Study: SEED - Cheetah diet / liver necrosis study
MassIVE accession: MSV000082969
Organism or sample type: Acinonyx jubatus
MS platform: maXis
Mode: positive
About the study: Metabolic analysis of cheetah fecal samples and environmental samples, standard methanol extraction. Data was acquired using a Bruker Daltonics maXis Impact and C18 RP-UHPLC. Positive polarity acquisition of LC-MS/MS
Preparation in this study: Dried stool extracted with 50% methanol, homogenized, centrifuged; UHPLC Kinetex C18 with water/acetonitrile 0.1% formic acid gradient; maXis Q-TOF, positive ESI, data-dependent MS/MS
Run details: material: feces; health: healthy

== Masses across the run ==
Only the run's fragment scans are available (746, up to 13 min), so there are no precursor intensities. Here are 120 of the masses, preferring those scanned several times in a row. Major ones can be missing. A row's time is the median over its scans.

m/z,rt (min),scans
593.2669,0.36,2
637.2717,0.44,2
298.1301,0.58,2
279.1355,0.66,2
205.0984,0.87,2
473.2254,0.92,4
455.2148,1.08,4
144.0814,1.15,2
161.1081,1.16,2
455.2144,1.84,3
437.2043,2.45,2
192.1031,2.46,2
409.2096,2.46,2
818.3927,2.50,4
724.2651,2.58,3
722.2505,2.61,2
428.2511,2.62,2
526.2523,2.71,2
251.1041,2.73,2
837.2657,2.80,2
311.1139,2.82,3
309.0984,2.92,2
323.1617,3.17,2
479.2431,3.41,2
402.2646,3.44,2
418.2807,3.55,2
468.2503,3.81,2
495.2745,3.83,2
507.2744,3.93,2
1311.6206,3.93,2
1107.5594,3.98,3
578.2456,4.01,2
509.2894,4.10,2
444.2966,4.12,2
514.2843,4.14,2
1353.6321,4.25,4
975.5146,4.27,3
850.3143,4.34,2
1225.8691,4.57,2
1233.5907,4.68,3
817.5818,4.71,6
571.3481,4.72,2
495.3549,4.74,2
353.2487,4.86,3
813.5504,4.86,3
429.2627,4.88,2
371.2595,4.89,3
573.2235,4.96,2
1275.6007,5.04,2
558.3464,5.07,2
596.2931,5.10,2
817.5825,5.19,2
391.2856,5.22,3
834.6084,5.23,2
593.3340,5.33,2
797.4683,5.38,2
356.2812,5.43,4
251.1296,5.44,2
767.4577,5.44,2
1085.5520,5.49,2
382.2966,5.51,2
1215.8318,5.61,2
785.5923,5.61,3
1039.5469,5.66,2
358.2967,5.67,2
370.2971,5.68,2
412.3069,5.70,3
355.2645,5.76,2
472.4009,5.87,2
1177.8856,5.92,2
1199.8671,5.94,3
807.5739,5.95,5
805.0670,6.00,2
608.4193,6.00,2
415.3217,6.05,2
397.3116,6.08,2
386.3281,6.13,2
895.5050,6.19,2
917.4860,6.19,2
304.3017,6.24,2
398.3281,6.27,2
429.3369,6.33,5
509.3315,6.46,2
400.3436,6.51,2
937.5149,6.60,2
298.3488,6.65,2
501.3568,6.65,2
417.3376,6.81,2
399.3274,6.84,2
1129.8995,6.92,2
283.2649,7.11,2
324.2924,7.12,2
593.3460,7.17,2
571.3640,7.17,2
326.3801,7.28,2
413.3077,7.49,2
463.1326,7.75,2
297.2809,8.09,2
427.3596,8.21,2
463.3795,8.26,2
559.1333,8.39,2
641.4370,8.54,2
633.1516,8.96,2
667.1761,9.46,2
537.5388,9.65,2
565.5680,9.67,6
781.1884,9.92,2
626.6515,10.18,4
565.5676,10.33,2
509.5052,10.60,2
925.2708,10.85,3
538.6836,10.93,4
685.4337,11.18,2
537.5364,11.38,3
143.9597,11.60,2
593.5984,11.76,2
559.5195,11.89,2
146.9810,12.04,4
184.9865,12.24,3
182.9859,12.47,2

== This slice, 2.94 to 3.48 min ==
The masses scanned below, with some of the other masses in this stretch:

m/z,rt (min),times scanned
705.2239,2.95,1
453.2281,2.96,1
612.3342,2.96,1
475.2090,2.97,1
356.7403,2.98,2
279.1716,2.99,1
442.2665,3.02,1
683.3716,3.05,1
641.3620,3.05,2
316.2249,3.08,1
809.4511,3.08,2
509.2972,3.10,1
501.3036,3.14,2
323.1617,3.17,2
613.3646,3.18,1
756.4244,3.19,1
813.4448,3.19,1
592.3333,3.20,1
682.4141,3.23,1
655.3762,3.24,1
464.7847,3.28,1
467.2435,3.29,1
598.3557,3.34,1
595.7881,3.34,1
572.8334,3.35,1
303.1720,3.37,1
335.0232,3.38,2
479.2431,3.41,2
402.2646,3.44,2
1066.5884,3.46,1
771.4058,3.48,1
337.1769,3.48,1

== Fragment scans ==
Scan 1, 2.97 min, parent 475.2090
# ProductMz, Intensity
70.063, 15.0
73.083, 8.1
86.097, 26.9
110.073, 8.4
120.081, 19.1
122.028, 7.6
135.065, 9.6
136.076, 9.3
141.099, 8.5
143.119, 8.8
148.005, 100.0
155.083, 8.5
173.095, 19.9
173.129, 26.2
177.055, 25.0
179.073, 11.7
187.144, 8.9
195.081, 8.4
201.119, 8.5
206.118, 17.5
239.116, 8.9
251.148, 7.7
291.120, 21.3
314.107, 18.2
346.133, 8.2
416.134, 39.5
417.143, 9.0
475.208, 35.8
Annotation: Ion C19H36N2NaO8S+, likely [M+Na]+ of C19H36N2O8S; structure open. Another ion of the same compound would help confirm this.
Peak formulas, by exact mass: 475.208 = C19H36N2NaO8S+ (precursor); 416.134 = C16H27NNaO8S+ loss of C3H9N; 314.107 = C12H21NNaO5S+; 206.118 = C12H16NO2+; 187.144 = C9H19N2O2+; 179.073 = C10H11O3+; 177.055 = C10H9O3+; 173.129 = C8H17N2O2+; 173.095 = C10H14NaO+; 143.119 = C7H15N2O+; 136.076 = C8H10NO+; 135.065 = C5H11O4+; 122.028 = C3H8NO2S+; 120.081 = C8H10N+; 86.097 = C5H12N+

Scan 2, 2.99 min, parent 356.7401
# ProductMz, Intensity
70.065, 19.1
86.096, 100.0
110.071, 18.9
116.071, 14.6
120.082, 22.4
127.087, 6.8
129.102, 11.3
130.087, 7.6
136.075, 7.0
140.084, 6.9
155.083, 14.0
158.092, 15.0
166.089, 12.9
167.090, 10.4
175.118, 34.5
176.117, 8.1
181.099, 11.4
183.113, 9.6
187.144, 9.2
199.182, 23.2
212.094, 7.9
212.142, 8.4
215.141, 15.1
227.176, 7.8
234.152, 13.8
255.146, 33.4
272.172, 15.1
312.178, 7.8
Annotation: Low-mass fragments fit 120.082 C8H10N+, 116.071 C5H10NO2+, 86.096 C5H12N+, 70.065 C4H8N+.

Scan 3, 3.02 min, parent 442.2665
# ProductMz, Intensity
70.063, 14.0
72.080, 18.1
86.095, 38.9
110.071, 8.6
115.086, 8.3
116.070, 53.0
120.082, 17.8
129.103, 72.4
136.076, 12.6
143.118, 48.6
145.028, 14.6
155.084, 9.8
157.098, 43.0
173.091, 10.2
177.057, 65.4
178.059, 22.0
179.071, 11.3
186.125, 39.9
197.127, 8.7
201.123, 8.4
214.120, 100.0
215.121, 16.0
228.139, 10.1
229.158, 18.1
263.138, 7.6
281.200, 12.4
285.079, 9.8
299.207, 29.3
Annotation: Ion C20H36N5O6+, likely [M+H]+ of C20H35N5O6; structure open. Class: Polypeptides.
Peak formulas, by exact mass: 299.207 = C14H27N4O3+; 228.139 = C15H18NO+; 215.121 = C13H15N2O+; 214.120 = C9H16N3O3+; 201.123 = C9H17N2O3+; 197.127 = C5H17N4O4+; 186.125 = C8H16N3O2+; 179.071 = C10H11O3+; 177.057 = C10H9O3+; 157.098 = C7H13N2O2+; 145.028 = C9H5O2+; 143.118 = C7H15N2O+; 136.076 = C8H10NO+; 129.103 = C6H13N2O+; 120.082 = C8H10N+; 115.086 = C5H11N2O+; 110.071 = C5H8N3+; 72.080 = C4H10N+

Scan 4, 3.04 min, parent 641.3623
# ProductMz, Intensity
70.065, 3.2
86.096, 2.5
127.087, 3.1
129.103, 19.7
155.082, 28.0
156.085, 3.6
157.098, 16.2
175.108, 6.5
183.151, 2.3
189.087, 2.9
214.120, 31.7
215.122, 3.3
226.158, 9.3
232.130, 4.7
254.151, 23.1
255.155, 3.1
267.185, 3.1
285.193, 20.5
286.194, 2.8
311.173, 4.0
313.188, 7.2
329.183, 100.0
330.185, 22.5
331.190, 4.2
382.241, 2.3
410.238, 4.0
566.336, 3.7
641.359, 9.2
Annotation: [M+H]+ of C28H48N8O9; a weak lead is CC(C)C(NC(=O)CN)C(=O)NCC(=O)NC(C(=O)N1CCCC1C(=O)NCC(=O)NC(C(=O)NCC(=O)O)C(C)C)C(C)C or something close to it.
Peak formulas, by exact mass: 641.359 = C28H49N8O9+ (precursor); 285.193 = C13H25N4O3+; 254.151 = C12H20N3O3+; 214.120 = C9H16N3O3+; 175.108 = C7H15N2O3+; 157.098 = C7H13N2O2+; 155.082 = C7H11N2O2+; 129.103 = C6H13N2O+

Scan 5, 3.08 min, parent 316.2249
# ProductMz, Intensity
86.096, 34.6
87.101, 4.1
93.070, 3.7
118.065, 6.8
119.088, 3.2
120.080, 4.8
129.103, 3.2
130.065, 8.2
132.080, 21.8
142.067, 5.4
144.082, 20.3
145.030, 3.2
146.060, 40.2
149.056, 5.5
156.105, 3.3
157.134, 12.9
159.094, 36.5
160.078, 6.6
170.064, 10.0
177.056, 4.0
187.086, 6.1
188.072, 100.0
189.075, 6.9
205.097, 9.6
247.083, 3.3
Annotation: Tentative composition C15H30N3O4+.
Peak formulas, by exact mass: 159.094 = C10H11N2+; 157.134 = C8H17N2O+; 149.056 = C4H9N2O4+; 146.060 = C9H8NO+; 144.082 = C10H10N+; 132.080 = C9H10N+; 130.065 = C9H8N+; 120.080 = C8H10N+; 118.065 = C8H8N+; 86.096 = C5H12N+

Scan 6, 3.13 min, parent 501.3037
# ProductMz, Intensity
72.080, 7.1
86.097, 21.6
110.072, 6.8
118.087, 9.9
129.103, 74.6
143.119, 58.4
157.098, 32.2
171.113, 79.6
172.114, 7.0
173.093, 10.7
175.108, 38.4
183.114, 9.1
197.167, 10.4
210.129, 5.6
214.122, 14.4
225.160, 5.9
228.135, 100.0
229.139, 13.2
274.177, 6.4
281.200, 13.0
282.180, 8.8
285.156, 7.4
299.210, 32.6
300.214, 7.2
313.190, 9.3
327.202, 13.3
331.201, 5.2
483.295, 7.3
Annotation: Ion C22H41N6O7+, likely [M+H]+ of C22H40N6O7; structure open.
Peak formulas, by exact mass: 483.295 = C22H39N6O6+ loss of H2O; 285.156 = C12H21N4O4+; 282.180 = C9H24N5O5+; 274.177 = C12H24N3O4+; 228.135 = C10H18N3O3+; 225.160 = C12H21N2O2+; 210.129 = C15H16N+; 197.167 = C11H21N2O+; 183.114 = C9H15N2O2+; 175.108 = C7H15N2O3+; 173.093 = C7H13N2O3+; 171.113 = C8H15N2O2+; 157.098 = C7H13N2O2+; 143.119 = C7H15N2O+; 129.103 = C6H13N2O+; 118.087 = C5H12NO2+; 110.072 = C5H8N3+; 86.097 = C5H12N+; 72.080 = C4H10N+

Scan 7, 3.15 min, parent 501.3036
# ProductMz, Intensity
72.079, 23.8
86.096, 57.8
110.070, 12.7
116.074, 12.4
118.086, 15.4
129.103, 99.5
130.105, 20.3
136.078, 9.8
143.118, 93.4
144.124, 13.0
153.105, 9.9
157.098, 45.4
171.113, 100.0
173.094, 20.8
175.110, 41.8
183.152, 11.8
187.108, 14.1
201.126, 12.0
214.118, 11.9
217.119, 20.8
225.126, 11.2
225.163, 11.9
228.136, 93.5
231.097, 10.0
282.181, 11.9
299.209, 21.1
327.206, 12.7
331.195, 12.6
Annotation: Ion C22H41N6O7+, likely [M+H]+ of C22H40N6O7; structure open. Class: Polypeptides.
Peak formulas, by exact mass: 331.195 = C9H27N6O7+; 299.209 = C14H27N4O3+; 282.181 = C14H24N3O3+; 228.136 = C10H18N3O3+; 225.163 = C17H21+; 225.126 = C11H17N2O3+; 201.126 = C9H17N2O3+; 187.108 = C8H15N2O3+; 175.110 = C7H15N2O3+; 173.094 = C7H13N2O3+; 171.113 = C8H15N2O2+; 157.098 = C7H13N2O2+; 143.118 = C7H15N2O+; 136.078 = C8H10NO+; 129.103 = C6H13N2O+; 118.086 = C5H12NO2+; 110.070 = C5H8N3+; 86.096 = C5H12N+

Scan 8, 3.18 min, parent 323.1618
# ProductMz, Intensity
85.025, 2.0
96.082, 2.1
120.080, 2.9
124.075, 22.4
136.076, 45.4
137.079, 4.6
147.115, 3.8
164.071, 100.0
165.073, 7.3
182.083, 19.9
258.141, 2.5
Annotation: Tentative composition C16H23N2O5+.
Peak formulas, by exact mass: 182.083 = C9H12NO3+; 164.071 = C9H10NO2+; 136.076 = C8H10NO+; 124.075 = C7H10NO+

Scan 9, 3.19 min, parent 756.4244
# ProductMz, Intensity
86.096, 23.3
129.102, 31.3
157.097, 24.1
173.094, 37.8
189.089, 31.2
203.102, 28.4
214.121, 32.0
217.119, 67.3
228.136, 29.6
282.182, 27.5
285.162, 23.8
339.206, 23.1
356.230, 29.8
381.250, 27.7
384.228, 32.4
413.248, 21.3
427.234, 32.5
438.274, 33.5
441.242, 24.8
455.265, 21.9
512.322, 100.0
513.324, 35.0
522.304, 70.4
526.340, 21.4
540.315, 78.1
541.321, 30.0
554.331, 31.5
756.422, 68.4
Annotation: Low-mass fragments fit 86.096 C5H12N+.

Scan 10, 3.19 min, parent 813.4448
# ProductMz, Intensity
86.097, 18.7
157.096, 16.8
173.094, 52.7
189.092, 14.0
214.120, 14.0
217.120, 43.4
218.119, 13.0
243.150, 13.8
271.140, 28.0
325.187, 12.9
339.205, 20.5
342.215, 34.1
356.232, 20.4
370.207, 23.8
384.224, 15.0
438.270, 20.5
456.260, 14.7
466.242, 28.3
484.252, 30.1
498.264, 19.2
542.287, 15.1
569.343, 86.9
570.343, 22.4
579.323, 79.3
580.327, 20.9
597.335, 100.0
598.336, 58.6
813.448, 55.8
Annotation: Low-mass fragments fit 86.097 C5H12N+.

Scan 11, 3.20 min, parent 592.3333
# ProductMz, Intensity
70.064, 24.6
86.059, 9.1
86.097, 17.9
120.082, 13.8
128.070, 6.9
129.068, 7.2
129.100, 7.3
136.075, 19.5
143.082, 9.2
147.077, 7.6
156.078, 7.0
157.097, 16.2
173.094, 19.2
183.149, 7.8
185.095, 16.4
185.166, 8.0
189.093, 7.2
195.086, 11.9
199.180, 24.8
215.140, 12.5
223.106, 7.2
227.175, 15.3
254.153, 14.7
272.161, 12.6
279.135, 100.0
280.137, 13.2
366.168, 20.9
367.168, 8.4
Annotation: Ion C29H46N5O8+, likely [M+H]+ of C29H45N5O8; structure open.
Possible structures for C29H45N5O8 [M+H]+ (probability): CCC(C)C(N)C(=O)NC(C(=O)NC(CO)C(=O)N1CCCC1C(=O)NC(Cc1ccc(O)cc1)C(=O)O)C(C)CC (in silico) 0.05; CC(C)CC(N)C(=O)NC(CC(C)C)C(=O)NC(CO)C(=O)N1CCCC1C(=O)NC(Cc1ccc(O)cc1)C(=O)O (in silico) 0.04; CCC(C)C(NC(=O)C(N)CC(C)C)C(=O)NC(CO)C(=O)N1CCCC1C(=O)NC(Cc1ccc(O)cc1)C(=O)O (in silico) 0.03; other 0.88
Peak formulas, by exact mass: 366.168 = C17H24N3O6+; 279.135 = C14H19N2O4+; 272.161 = C12H22N3O4+; 215.140 = C10H19N2O3+; 199.180 = C11H23N2O+; 195.086 = C7H15O6+; 189.093 = C12H13O2+; 185.166 = C10H21N2O+; 183.149 = C10H19N2O+; 173.094 = C7H13N2O3+; 157.097 = C7H13N2O2+; 156.078 = C6H10N3O2+; 147.077 = C5H11N2O3+; 143.082 = C6H11N2O2+; 136.075 = C8H10NO+; 120.082 = C8H10N+; 86.097 = C5H12N+; 70.064 = C4H8N+

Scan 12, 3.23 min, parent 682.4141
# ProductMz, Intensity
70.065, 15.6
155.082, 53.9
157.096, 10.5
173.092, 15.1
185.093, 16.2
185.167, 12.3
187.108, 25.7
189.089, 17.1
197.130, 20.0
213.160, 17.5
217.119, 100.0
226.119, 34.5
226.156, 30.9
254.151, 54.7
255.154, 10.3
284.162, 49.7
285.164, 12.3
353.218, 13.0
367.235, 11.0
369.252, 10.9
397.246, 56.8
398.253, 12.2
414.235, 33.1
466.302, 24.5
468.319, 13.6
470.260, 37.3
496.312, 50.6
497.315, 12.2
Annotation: Ion C32H56N7O9+, likely [M+H]+ of C32H55N7O9; structure open.
Peak formulas, by exact mass: 254.151 = C12H20N3O3+; 226.156 = C11H20N3O2+; 226.119 = C10H16N3O3+; 213.160 = C11H21N2O2+; 197.130 = C10H17N2O2+; 187.108 = C8H15N2O3+; 185.167 = C10H21N2O+; 185.093 = C8H13N2O3+; 173.092 = C7H13N2O3+; 155.082 = C7H11N2O2+; 70.065 = C4H8N+

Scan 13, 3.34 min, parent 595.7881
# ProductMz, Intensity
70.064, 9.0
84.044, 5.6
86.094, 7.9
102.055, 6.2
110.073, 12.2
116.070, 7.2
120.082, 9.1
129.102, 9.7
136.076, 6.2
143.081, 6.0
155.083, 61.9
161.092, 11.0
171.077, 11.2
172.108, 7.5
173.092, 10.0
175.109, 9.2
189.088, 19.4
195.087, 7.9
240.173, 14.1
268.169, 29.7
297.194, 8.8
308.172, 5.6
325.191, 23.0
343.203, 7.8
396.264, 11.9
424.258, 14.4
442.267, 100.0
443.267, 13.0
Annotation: Low-mass fragments fit 120.082 C8H10N+, 116.070 C5H10NO2+, 102.055 C4H8NO2+.

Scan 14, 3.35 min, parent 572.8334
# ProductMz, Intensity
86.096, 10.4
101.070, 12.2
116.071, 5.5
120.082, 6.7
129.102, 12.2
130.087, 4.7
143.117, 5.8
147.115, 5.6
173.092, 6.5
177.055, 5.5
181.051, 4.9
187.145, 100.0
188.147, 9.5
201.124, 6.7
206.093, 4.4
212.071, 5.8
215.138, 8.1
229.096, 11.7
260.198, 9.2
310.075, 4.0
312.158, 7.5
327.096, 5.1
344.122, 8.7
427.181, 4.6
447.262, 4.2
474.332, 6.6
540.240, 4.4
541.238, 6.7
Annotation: Low-mass fragments fit 120.082 C8H10N+, 116.071 C5H10NO2+, 101.070 C4H9N2O+, 86.096 C5H12N+.

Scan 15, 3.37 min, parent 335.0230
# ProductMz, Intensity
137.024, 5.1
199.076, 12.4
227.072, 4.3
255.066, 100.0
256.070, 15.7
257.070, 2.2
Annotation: Ion C15H11O7S+, likely [M+H]+ of C15H10O7S; structure open.
Possible structures for C15H10O7S [M+H]+ (probability): [3-(4-hydroxyphenyl)-4-oxochromen-7-yl] hydrogen sulfate, O=c1c(-c2ccc(O)cc2)coc2cc(OS(=O)(=O)O)ccc12 0.19; Daidzein 4'-sulfate, O=c1c(-c2ccc(OS(=O)(=O)O)cc2)coc2cc(O)ccc12 0.12; other 0.69
Peak formulas, by exact mass: 255.066 = C15H11O4+ loss of SO3; 227.072 = C14H11O3+; 199.076 = C13H11O2+; 137.024 = C7H5O3+

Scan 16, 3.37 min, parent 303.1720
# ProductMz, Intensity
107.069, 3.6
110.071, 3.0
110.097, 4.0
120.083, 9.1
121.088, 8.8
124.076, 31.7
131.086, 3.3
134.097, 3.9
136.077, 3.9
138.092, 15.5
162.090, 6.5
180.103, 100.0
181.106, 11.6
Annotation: Tentative composition C17H23N2O3+.
Peak formulas, by exact mass: 180.103 = C10H14NO2+; 138.092 = C8H12NO+; 124.076 = C7H10NO+; 121.088 = C5H13O3+; 110.097 = C7H12N+

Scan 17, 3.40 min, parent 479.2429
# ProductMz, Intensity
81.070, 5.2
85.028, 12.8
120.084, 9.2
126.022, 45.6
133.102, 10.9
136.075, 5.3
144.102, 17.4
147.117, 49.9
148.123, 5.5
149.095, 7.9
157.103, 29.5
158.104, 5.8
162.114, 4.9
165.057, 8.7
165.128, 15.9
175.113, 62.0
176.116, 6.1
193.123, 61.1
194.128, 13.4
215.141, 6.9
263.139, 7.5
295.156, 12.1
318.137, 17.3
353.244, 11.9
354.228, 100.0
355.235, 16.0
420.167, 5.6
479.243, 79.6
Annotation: Low-mass fragments fit 157.103 C12H13+, 133.102 C10H13+. Tentative formulas, best first: C21H39N2O8S+, score 0.32; C24H35N2O8+, score 0.17.

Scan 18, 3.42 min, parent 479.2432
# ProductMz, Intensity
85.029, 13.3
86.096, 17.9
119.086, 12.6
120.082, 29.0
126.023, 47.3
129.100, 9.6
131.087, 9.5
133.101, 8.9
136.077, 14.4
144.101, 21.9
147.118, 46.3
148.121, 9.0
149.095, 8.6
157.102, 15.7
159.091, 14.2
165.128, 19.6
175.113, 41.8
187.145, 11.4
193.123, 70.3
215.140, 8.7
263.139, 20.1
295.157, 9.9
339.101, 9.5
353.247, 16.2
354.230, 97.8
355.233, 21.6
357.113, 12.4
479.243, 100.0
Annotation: Low-mass fragments fit 157.102 C12H13+, 147.118 C11H15+, 136.077 C8H10NO+, 131.087 C10H11+, 120.082 C8H10N+, 119.086 C9H11+, 86.096 C5H12N+, 85.029 C4H5O2+.

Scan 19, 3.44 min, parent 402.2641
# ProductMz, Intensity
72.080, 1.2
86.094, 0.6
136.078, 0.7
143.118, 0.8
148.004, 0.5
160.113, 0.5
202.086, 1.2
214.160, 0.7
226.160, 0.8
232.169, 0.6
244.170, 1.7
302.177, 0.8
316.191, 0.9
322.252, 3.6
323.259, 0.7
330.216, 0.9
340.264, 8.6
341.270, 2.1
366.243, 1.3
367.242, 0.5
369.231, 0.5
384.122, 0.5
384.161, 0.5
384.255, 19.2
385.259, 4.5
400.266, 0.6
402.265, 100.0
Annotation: Ion C24H36NO4+, likely [M+H]+ of C24H35NO4; structure open.
Peak formulas, by exact mass: 402.265 = C24H36NO4+ (precursor); 384.255 = C24H34NO3+ loss of H2O; 366.243 = C24H32NO2+ loss of 2 H2O; 340.264 = C23H34NO+ loss of CH2O3; 316.191 = C19H26NO3+ loss of C5H10O; 244.170 = C16H22NO+; 226.160 = C16H20N+; 202.086 = C12H12NO2+; 72.080 = C4H10N+

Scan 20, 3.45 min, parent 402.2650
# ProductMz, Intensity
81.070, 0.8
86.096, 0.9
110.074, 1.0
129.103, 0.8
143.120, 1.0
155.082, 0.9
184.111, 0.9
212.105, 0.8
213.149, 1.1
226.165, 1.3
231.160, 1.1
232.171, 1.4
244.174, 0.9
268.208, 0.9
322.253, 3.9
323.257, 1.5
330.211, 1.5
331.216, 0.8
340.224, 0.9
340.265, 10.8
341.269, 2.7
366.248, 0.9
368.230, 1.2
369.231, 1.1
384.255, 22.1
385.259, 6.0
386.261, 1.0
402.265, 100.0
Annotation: Ion C24H36NO4+, likely [M+H]+ of C24H35NO4; structure open.
Peak formulas, by exact mass: 402.265 = C24H36NO4+ (precursor); 384.255 = C24H34NO3+ loss of H2O; 366.248 = C24H32NO2+ loss of 2 H2O; 340.265 = C23H34NO+ loss of CH2O3; 330.211 = C20H28NO3+ loss of C4H8O; 322.253 = C23H32N+ loss of CH4O4; 232.171 = C15H22NO+; 231.160 = C12H23O4+; 213.149 = C12H21O3+

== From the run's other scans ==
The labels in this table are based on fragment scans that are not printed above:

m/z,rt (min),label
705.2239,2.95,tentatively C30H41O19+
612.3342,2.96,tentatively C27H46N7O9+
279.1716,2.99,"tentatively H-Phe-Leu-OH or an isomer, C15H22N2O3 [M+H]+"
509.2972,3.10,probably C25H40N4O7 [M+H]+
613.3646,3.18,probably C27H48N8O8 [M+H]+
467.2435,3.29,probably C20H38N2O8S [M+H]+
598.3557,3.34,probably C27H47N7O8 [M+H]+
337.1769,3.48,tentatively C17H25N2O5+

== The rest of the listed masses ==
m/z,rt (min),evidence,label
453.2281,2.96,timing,probably [M+H]+ of the molecule that gives 475.2090 (C19H36N2O8S)
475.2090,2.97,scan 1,probably C19H36N2O8S [M+Na]+
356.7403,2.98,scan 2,not assigned
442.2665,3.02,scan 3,probably C20H35N5O6 [M+H]+
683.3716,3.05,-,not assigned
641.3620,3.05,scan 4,"tentatively CC(C)C(NC(=O)CN)C(=O)NCC(=O)NC(C(=O)N1CCCC1C(=O)NCC(=O)NC(C(=O)NCC(=O)O)C(C)C)C(C)C or an isomer, C28H48N8O9 [M+H]+"
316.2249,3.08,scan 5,tentatively C15H30N3O4+
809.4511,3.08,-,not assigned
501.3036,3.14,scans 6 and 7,probably C22H40N6O7 [M+H]+
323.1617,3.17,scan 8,tentatively C16H23N2O5+
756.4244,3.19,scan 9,not assigned
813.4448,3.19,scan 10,not assigned
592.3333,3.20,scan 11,probably C29H45N5O8 [M+H]+
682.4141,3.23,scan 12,probably C32H55N7O9 [M+H]+
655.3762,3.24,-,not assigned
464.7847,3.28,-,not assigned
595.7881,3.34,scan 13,not assigned
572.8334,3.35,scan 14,not assigned
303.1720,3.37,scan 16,tentatively C17H23N2O3+
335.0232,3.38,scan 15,probably C15H10O7S [M+H]+
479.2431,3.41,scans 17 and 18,not assigned
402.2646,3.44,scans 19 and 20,probably C24H35NO4 [M+H]+
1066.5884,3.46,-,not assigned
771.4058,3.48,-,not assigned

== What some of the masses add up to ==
- At 2.97 min, 2 masses probably come from one molecule, C19H36N2O8S: 475.2090 [M+Na]+ and 453.2281 [M+H]+.